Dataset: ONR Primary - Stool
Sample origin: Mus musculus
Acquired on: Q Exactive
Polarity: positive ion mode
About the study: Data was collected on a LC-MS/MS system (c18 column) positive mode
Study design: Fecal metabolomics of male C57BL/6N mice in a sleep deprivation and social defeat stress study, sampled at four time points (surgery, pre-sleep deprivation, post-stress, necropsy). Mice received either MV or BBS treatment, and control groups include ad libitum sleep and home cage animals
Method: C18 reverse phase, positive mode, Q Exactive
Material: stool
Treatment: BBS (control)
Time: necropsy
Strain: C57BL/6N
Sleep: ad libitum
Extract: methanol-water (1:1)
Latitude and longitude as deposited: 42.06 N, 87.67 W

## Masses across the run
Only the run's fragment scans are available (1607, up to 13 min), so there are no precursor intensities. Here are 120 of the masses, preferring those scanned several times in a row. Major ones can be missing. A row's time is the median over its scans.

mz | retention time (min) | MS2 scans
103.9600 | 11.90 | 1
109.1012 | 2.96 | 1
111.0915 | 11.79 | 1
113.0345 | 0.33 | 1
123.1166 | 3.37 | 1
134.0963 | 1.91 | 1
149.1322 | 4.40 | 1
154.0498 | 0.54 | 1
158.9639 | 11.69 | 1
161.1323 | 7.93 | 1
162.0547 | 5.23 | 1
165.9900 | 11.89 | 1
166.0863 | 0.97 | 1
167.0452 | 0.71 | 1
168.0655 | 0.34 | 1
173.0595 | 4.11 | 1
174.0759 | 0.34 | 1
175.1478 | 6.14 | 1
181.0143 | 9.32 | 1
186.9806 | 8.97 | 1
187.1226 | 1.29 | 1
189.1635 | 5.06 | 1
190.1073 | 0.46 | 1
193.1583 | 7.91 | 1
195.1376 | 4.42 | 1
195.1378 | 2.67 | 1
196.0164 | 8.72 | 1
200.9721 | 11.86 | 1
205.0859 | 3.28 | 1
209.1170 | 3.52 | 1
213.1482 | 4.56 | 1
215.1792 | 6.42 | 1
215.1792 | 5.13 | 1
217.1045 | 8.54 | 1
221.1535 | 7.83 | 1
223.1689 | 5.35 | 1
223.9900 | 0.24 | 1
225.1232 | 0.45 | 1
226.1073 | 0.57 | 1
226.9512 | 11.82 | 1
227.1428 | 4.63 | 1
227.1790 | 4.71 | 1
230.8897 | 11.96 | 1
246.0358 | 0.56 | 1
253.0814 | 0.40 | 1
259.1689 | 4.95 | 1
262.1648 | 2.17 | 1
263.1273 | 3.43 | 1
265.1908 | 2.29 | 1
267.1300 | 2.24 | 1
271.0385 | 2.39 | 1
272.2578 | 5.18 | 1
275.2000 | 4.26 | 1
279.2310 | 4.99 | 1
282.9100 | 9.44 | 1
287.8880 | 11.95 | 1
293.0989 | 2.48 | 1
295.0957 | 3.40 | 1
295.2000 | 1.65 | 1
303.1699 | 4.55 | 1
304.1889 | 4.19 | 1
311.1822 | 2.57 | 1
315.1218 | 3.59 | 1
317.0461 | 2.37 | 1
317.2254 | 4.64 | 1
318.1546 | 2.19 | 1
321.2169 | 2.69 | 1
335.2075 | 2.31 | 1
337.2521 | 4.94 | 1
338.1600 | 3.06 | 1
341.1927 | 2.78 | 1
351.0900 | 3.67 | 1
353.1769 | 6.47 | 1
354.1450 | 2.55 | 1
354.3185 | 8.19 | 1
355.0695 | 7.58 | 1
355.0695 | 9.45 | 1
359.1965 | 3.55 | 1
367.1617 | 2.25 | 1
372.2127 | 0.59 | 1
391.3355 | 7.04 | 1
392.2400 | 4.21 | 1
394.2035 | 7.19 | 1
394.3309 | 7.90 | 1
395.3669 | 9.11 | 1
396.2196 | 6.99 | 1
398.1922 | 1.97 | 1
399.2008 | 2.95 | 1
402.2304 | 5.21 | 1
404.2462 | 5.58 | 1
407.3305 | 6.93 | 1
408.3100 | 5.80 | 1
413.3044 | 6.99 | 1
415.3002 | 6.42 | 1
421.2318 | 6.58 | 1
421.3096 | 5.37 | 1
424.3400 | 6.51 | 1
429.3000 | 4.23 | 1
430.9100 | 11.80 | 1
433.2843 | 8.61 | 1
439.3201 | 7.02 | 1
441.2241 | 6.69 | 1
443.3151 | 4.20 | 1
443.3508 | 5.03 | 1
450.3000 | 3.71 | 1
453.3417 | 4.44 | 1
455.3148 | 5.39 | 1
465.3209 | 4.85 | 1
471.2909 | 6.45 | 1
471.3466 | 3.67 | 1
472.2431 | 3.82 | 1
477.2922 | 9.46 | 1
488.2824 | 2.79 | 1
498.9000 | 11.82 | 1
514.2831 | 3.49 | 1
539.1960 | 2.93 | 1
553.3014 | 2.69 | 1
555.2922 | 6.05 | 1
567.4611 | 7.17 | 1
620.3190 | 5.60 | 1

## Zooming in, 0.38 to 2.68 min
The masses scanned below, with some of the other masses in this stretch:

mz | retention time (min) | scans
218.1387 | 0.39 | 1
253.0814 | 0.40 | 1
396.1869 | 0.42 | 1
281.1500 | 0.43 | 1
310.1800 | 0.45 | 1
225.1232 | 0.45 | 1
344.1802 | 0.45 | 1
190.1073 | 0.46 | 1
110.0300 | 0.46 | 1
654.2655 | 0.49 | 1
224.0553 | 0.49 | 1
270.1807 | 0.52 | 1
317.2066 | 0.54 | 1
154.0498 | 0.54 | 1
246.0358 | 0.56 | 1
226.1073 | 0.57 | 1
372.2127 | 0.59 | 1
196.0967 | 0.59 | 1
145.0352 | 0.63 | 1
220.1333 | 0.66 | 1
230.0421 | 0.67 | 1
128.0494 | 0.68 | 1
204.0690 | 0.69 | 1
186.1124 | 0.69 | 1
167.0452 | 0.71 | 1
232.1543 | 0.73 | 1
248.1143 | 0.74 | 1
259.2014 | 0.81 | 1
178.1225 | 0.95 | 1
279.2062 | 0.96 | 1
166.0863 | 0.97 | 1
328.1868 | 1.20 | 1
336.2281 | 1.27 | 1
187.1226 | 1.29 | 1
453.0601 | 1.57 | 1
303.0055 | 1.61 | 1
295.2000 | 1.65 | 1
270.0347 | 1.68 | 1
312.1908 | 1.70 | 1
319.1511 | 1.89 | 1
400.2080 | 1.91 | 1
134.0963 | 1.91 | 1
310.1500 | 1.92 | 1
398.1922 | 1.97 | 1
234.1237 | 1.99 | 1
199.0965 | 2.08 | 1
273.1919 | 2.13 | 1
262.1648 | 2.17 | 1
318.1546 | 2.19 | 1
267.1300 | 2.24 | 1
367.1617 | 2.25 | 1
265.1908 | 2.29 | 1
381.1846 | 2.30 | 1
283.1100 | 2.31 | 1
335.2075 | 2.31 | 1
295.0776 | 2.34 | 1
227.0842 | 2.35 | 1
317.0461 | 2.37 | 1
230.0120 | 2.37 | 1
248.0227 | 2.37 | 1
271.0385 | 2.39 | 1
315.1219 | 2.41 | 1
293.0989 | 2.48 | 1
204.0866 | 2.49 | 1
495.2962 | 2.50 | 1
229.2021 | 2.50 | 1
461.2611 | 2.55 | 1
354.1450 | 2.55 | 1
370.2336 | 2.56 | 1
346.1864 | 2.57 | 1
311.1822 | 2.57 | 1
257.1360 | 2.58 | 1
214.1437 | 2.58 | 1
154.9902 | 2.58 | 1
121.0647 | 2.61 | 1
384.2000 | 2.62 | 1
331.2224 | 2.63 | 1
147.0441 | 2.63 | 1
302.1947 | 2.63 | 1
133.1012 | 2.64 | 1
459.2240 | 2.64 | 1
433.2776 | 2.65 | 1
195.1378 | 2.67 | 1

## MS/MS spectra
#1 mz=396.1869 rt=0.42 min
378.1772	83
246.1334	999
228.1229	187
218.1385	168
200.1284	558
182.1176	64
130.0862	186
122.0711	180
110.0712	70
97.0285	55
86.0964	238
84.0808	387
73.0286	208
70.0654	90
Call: Ion C16H30NO10+, likely [M+H]+ of C16H29NO10; structure open. (p = 0.73).
Fragment ions: 70.0654 = C4H8N+; 73.0286 = C3H5O2+; 84.0808 = C5H10N+; 86.0964 = C5H12N+; 97.0285 = C5H5O2+; 130.0862 = C6H12NO2+; 182.1176 = C10H16NO2+; 200.1284 = C10H18NO3+; 218.1385 = C10H20NO4+; 228.1229 = C11H18NO4+; 246.1334 = C11H20NO5+

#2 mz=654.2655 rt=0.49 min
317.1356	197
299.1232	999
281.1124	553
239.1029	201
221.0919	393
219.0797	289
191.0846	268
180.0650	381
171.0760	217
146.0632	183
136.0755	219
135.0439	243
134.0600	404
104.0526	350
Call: Low-mass fragments fit 171.0760 C7H11N2O3+, 136.0755 C8H10NO+. Commonly read as 136.0755 (tyrosine immonium), though other structures fit. Candidate ion formulas, none certain: C34H44N3O6S2+ 0.10.

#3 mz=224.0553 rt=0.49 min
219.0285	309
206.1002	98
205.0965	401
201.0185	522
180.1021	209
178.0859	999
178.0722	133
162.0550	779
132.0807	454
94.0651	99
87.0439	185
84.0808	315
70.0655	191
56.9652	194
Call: Ion formula probably C10H10NO5+. The call may need more than this one scan.

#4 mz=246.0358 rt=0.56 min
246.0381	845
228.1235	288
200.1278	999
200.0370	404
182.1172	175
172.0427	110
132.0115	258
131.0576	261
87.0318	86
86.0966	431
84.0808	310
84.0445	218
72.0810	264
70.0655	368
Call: Low-mass fragments fit 84.0445 C4H6NO+. Commonly read as 84.0445 (glutamate or glutamine fragment), though other structures fit.

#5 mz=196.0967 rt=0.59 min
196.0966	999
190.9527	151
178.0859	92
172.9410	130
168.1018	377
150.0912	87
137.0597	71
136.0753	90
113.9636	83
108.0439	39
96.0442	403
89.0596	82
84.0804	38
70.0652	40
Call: Ion C10H14NO3+, likely [M+H]+ of C10H13NO3; structure open. (p = 0.84).
Fragment ions: 70.0652 = C4H8N+; 84.0804 = C5H10N+; 89.0596 = C4H9O2+; 96.0442 = C5H6NO+; 108.0439 = C6H6NO+ (loss of C4H8O2); 136.0753 = C8H10NO+ (loss of C2H4O2); 137.0597 = C8H9O2+ (loss of C2H5NO); 150.0912 = C9H12NO+ (loss of CH2O2); 168.1018 = C9H14NO2+ (loss of CO); 178.0859 = C10H12NO2+ (loss of H2O); 196.0966 = C10H14NO3+ (precursor)
Ranked candidates for C10H13NO3 [M+H]+: N-Acetyldopamine, CC(=O)NCCc1ccc(O)c(O)c1, p=0.12; none of these, p=0.88

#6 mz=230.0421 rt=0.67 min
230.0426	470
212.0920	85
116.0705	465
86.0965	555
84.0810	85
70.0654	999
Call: The ion is C10H9NNaO4+. Another ion of the same compound would help confirm this.

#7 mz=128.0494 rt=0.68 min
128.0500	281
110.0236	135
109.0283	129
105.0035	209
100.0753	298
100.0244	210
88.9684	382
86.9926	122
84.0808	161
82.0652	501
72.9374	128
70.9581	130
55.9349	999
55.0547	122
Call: The ion is C9H6N+. Another ion of the same compound would help confirm this.

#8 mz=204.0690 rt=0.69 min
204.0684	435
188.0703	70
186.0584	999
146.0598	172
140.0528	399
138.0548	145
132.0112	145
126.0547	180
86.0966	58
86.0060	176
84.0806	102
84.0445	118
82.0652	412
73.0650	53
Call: Ion C8H14NO3S+, likely [M+H]+ of C8H13NO3S; structure open. (p = 0.81).
Fragment ions: 73.0650 = C4H9O+; 82.0652 = C5H8N+; 84.0445 = C4H6NO+; 84.0806 = C5H10N+; 86.0060 = C3H4NS+; 86.0966 = C5H12N+; 126.0547 = C6H8NO2+ (loss of C2H6OS); 132.0112 = C4H6NO2S+ (loss of C4H8O); 138.0548 = C7H8NO2+; 140.0528 = C7H10NS+ (loss of CH2O2 + H2O); 186.0584 = C8H12NO2S+ (loss of H2O); 204.0684 = C8H14NO3S+ (precursor)

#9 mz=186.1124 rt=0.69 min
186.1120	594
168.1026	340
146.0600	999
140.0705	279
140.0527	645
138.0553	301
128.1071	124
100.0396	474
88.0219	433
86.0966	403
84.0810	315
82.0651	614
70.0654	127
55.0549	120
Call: Ion C9H16NO3+, likely [M+H]+ of C9H15NO3; structure open. (p = 0.78).
Fragment ions: 55.0549 = C4H7+; 70.0654 = C4H8N+; 82.0651 = C5H8N+; 84.0810 = C5H10N+; 86.0966 = C5H12N+; 100.0396 = C4H6NO2+ (loss of C5H10O); 128.1071 = C7H14NO+ (loss of C2H2O2); 138.0553 = C7H8NO2+; 140.0705 = C7H10NO2+ (loss of C2H6O); 168.1026 = C9H14NO2+ (loss of H2O); 186.1120 = C9H16NO3+ (precursor)
Ranked candidates for C9H15NO3 [M+H]+: Ecgonine, CN1C2CCC1C(C(=O)O)C(O)C2, p=0.11; CCOC1CC2C(=O)CCCN2O1, p=0.07; prima-1, O=C1C2CCN(CC2)C1(CO)CO, p=0.05; none of these, p=0.77

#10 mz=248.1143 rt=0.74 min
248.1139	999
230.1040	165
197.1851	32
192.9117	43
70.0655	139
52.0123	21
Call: Ion formula probably C11H14N5O2+. (p = 0.55).
Fragment ions: 70.0655 = C4H8N+; 230.1040 = C11H12N5O+ (loss of H2O); 248.1139 = C11H14N5O2+ (precursor)
Ranked candidates for C11H15N5O3 [M+H-H2O]+: Galidesivir, N=c1[nH]cnc2c(C3NC(CO)C(O)C3O)c[nH]c12, p=0.27; none of these, p=0.73

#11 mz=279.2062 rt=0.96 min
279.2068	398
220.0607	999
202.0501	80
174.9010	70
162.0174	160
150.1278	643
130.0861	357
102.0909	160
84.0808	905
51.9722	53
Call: Ion formula probably C16H27N2O2+. (p = 0.72).
Fragment ions: 84.0808 = C5H10N+; 102.0909 = C5H12NO+; 130.0861 = C6H12NO2+; 150.1278 = C10H16N+; 279.2068 = C16H27N2O2+ (precursor)

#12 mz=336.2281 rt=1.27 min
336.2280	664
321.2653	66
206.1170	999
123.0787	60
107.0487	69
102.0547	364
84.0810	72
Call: Ion C18H30N3O3+, likely [M+H]+ of C18H29N3O3; structure open. (p = 0.86).
Fragment ions: 84.0810 = C5H10N+; 102.0547 = C4H8NO2+; 107.0487 = C7H7O+; 206.1170 = C12H16NO2+; 336.2280 = C18H30N3O3+ (precursor)
Ranked candidates for C18H29N3O3 [M+H]+: CC(=O)NCCCCNCCCNC(=O)CCc1ccc(O)cc1 (in silico), p=0.17; CC(=O)NCCCNCCCCNC(=O)CCc1ccc(O)cc1 (in silico), p=0.04; none of these, p=0.79

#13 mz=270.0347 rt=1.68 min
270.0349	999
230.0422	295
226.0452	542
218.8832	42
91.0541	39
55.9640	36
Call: Mass differences fit CO2 to 226.0452.

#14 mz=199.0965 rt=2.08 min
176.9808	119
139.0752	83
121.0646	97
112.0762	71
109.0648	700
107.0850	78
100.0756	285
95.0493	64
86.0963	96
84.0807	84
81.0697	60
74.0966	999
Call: Low-mass fragments fit 121.0646 C8H9O+, 109.0648 C7H9O+, 107.0850 C8H11+, 95.0493 C6H7O+, 81.0697 C6H9+.

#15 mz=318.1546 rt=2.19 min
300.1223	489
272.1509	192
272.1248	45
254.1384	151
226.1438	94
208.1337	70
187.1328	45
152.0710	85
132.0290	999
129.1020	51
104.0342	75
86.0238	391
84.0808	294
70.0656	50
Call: Mass differences fit CH2O2 + H2O to 254.1384. Low-mass fragments fit 152.0710 C8H10NO2+, 129.1020 C6H13N2O+, 104.0342 C3H6NO3+, 86.0238 C3H4NO2+, 84.0808 C5H10N+, 70.0656 C4H8N+. Commonly read as 84.0808 (lysine or pipecolate immonium), though other structures fit.

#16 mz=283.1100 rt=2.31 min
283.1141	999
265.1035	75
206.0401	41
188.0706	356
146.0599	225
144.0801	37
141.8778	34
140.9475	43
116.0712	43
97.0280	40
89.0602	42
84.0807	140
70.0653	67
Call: Low-mass fragments fit 144.0801 C10H10N+, 116.0712 C5H10NO2+, 89.0602 C4H9O2+, 84.0807 C5H10N+, 70.0653 C4H8N+. Commonly read as 84.0807 (lysine or pipecolate immonium), 70.0653 (proline immonium), though other structures fit. Candidate ion formulas, none certain: C13H19N2O3S+ 0.39.

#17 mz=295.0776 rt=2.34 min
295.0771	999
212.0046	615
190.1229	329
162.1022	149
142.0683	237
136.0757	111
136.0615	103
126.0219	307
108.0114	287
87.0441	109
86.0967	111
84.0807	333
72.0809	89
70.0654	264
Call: Ion C10H19N2O4S2+, likely [M+H]+ of C10H18N2O4S2; structure open. This scan alone may not settle the call. (p = 0.75).
Fragment ions: 70.0654 = C4H8N+; 72.0809 = C4H10N+; 84.0807 = C5H10N+; 86.0967 = C5H12N+; 87.0441 = C4H7O2+; 108.0114 = C2H6NO2S+; 126.0219 = C2H8NO3S+; 136.0757 = C8H10NO+; 142.0683 = C7H12NS+; 212.0046 = C5H10NO4S2+ (loss of C5H9N); 295.0771 = C10H19N2O4S2+ (precursor)
Ranked candidates for C10H18N2O4S2 [M+H]+: CCC(C)C1=NC(C(=O)NCCS(=O)(=O)O)CS1, p=0.34; none of these, p=0.66

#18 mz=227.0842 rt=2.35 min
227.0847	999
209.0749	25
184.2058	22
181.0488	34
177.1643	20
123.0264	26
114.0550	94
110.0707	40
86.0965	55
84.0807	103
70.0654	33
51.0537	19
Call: Ion formula probably C10H15N2O2S+. (p = 0.69).
Fragment ions: 70.0654 = C4H8N+; 84.0807 = C5H10N+; 86.0965 = C5H12N+; 114.0550 = C5H8NO2+; 123.0264 = C7H7S+; 209.0749 = C10H13N2OS+ (loss of H2O); 227.0847 = C10H15N2O2S+ (precursor)

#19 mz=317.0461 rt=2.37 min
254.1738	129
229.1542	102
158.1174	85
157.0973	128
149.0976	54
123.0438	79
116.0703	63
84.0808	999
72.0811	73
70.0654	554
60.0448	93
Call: Low-mass fragments fit 123.0438 C7H7O2+, 116.0703 C5H10NO2+, 84.0808 C5H10N+, 72.0811 C4H10N+, 70.0654 C4H8N+, 60.0448 C2H6NO+. Commonly read as 84.0808 (lysine or pipecolate immonium), 70.0654 (proline immonium), though other structures fit.

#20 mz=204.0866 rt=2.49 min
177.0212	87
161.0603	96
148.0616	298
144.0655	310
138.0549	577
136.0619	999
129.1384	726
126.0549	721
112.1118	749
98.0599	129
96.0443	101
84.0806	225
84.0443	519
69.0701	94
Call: The ion is C8H14NO5+. (p = 0.97).
Fragment ions: 69.0701 = C5H9+; 84.0443 = C4H6NO+; 84.0806 = C5H10N+; 96.0443 = C5H6NO+; 98.0599 = C5H8NO+; 126.0549 = C6H8NO2+ (loss of C2H6O3); 138.0549 = C7H8NO2+; 144.0655 = C6H10NO3+ (loss of C2H4O2)

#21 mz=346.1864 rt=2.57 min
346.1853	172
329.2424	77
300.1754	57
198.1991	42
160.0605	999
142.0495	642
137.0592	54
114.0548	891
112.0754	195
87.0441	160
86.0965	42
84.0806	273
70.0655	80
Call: Low-mass fragments fit 160.0605 C6H10NO4+, 142.0495 C6H8NO3+, 114.0548 C5H8NO2+, 112.0754 C6H10NO+, 87.0441 C4H7O2+, 84.0806 C5H10N+, 70.0655 C4H8N+. Commonly read as 84.0806 (lysine or pipecolate immonium), though other structures fit.

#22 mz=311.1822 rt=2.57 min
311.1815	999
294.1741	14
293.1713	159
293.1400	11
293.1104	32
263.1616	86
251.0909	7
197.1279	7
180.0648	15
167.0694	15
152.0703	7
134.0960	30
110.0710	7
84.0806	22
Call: Mass differences fit H2O to 293.1713. Low-mass fragments fit 134.0960 C9H12N+, 84.0806 C5H10N+.

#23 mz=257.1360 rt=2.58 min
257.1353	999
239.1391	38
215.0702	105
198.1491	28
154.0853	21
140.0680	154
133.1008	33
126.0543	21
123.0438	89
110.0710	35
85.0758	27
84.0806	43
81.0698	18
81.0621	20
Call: Ion formula probably C16H18NO2+. The selected precursor is its M+1 isotope peak.

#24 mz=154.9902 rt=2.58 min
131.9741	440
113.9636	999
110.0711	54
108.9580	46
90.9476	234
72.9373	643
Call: Reads as inorganic or metal-containing ion. (p = 0.80)

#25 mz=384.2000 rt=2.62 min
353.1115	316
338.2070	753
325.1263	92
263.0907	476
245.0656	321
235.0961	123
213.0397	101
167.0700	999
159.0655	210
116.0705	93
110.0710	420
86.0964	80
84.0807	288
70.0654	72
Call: Low-mass fragments fit 116.0705 C5H10NO2+, 110.0710 C5H8N3+, 86.0964 C5H12N+, 84.0807 C5H10N+, 70.0654 C4H8N+. Commonly read as 110.0710 (histidine immonium), 84.0807 (lysine or pipecolate immonium), though other structures fit.

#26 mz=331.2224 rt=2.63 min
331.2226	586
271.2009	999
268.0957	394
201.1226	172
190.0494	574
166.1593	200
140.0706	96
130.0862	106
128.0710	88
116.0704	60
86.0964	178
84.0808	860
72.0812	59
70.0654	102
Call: Ion formula probably C16H31N2O5+. (p = 0.69).
Fragment ions: 70.0654 = C4H8N+; 72.0812 = C4H10N+; 84.0808 = C5H10N+; 86.0964 = C5H12N+; 116.0704 = C5H10NO2+; 128.0710 = C6H10NO2+; 130.0862 = C6H12NO2+; 140.0706 = C7H10NO2+; 166.1593 = C11H20N+; 201.1226 = C9H17N2O3+; 271.2009 = C14H27N2O3+ (loss of C2H4O2); 331.2226 = C16H31N2O5+ (precursor)

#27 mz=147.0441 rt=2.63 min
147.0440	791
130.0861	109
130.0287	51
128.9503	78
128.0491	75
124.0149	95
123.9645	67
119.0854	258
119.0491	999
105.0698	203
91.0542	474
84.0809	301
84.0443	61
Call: Mass differences fit CO to 119.0491. Low-mass fragments fit 91.0542 C7H7+, 84.0809 C5H10N+, 84.0443 C4H6NO+. Commonly read as 91.0542 (benzyl or tropylium), 84.0809 (lysine or pipecolate immonium), though other structures fit.

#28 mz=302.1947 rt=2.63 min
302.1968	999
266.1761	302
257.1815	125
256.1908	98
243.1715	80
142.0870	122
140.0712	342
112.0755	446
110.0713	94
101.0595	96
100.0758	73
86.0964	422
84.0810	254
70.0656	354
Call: Ion formula probably C15H28NO5+. This scan alone may not settle the call. (p = 0.71).
Fragment ions: 70.0656 = C4H8N+; 84.0810 = C5H10N+; 86.0964 = C5H12N+; 100.0758 = C5H10NO+; 101.0595 = C5H9O2+; 112.0755 = C6H10NO+; 140.0712 = C7H10NO2+; 142.0870 = C7H12NO2+; 256.1908 = C14H26NO3+ (loss of CH2O2); 302.1968 = C15H28NO5+ (precursor)

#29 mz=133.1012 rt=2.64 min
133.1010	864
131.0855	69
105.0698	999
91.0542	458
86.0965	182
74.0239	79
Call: Mass differences fit C2H4 to 105.0698, C3H6 to 91.0542. Low-mass fragments fit 131.0855 C10H11+, 105.0698 C8H9+, 91.0542 C7H7+. Commonly read as 91.0542 (benzyl or tropylium), though other structures fit.

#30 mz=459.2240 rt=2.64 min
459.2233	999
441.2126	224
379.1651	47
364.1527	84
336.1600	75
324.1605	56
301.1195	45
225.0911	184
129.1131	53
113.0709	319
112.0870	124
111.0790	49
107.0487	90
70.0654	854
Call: Mass differences fit H2O to 441.2126. Low-mass fragments fit 129.1131 C5H13N4+, 113.0709 C5H9N2O+, 112.0870 C5H10N3+, 70.0654 C4H8N+. Commonly read as 70.0654 (proline immonium), though other structures fit. Candidate ion formulas, none certain: C23H31N4O6+ 0.34.

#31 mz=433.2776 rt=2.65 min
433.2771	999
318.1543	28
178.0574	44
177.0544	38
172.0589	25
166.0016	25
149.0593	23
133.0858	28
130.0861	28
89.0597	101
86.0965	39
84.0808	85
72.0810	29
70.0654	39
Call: Low-mass fragments fit 133.0858 C6H13O3+, 130.0861 C6H12NO2+, 89.0597 C4H9O2+, 86.0965 C5H12N+, 84.0808 C5H10N+, 72.0810 C4H10N+, 70.0654 C4H8N+. Commonly read as 133.0858 (polyethylene glycol unit), 89.0597 (polyethylene glycol unit), 86.0965 (leucine or isoleucine immonium), though other structures fit.

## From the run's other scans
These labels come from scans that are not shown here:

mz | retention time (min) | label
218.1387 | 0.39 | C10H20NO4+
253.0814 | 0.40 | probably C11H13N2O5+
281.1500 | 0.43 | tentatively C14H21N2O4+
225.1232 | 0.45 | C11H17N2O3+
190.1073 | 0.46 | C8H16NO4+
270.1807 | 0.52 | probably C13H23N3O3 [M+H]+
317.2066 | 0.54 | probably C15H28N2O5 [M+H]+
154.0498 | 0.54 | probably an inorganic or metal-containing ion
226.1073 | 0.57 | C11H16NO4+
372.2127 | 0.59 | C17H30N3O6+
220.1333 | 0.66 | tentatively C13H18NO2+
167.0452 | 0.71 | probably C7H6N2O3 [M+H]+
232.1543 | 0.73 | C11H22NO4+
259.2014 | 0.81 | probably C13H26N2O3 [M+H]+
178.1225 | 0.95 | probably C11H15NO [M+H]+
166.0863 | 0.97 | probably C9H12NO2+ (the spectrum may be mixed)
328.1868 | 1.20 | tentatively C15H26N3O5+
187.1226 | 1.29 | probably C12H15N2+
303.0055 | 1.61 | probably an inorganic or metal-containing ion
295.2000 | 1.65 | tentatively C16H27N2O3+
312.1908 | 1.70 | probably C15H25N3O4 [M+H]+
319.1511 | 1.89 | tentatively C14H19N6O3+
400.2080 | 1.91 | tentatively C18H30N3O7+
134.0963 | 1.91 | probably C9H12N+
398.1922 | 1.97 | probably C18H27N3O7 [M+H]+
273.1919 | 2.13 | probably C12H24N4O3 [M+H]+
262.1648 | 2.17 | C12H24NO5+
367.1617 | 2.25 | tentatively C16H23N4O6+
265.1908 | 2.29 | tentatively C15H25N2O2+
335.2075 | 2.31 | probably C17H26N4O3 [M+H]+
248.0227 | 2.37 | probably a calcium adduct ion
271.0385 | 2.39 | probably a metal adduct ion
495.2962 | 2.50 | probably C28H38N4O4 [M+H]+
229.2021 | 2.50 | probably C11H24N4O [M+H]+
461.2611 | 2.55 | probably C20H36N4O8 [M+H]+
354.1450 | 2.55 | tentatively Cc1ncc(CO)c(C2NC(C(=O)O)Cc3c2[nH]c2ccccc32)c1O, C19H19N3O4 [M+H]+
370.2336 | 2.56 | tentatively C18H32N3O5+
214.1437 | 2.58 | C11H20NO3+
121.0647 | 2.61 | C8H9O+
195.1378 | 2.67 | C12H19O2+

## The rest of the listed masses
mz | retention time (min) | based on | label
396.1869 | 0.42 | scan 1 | probably C16H29NO10 [M+H]+
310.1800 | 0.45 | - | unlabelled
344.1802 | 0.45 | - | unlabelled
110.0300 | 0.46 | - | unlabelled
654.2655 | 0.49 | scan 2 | unlabelled
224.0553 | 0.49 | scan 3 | tentatively C10H10NO5+
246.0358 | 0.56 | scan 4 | unlabelled
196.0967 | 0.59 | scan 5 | probably C10H13NO3 [M+H]+
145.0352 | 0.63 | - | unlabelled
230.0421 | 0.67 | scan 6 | probably C10H9NNaO4+
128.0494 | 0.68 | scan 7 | probably C9H6N+
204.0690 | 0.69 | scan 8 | probably C8H13NO3S [M+H]+
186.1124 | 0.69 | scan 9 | probably C9H15NO3 [M+H]+
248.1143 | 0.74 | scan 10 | tentatively C11H14N5O2+
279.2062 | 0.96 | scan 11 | tentatively C16H27N2O2+
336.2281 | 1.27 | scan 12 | probably C18H29N3O3 [M+H]+
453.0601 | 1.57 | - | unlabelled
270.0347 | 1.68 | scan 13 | unlabelled
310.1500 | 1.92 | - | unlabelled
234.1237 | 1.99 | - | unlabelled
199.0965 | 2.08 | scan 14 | unlabelled
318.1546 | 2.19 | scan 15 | unlabelled
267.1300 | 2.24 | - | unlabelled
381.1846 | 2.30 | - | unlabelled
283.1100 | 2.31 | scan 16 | unlabelled
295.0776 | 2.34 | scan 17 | probably C10H18N2O4S2 [M+H]+
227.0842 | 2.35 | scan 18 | tentatively C10H15N2O2S+
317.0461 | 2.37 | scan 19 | unlabelled
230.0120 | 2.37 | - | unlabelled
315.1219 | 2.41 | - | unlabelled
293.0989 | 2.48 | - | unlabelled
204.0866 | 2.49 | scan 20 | C8H14NO5+
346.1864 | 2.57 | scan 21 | unlabelled
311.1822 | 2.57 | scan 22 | unlabelled
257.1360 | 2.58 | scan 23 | perhaps an isotope peak of C16H18NO2+
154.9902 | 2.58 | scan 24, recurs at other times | probably an inorganic or metal-containing ion (perhaps background, or a peak's tail)
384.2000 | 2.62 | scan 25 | unlabelled
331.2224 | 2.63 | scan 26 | tentatively C16H31N2O5+
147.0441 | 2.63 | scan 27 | unlabelled
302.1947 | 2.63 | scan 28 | tentatively C15H28NO5+
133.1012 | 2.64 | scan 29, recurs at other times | unlabelled (perhaps background, or a peak's tail)
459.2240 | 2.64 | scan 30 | unlabelled
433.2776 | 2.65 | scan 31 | unlabelled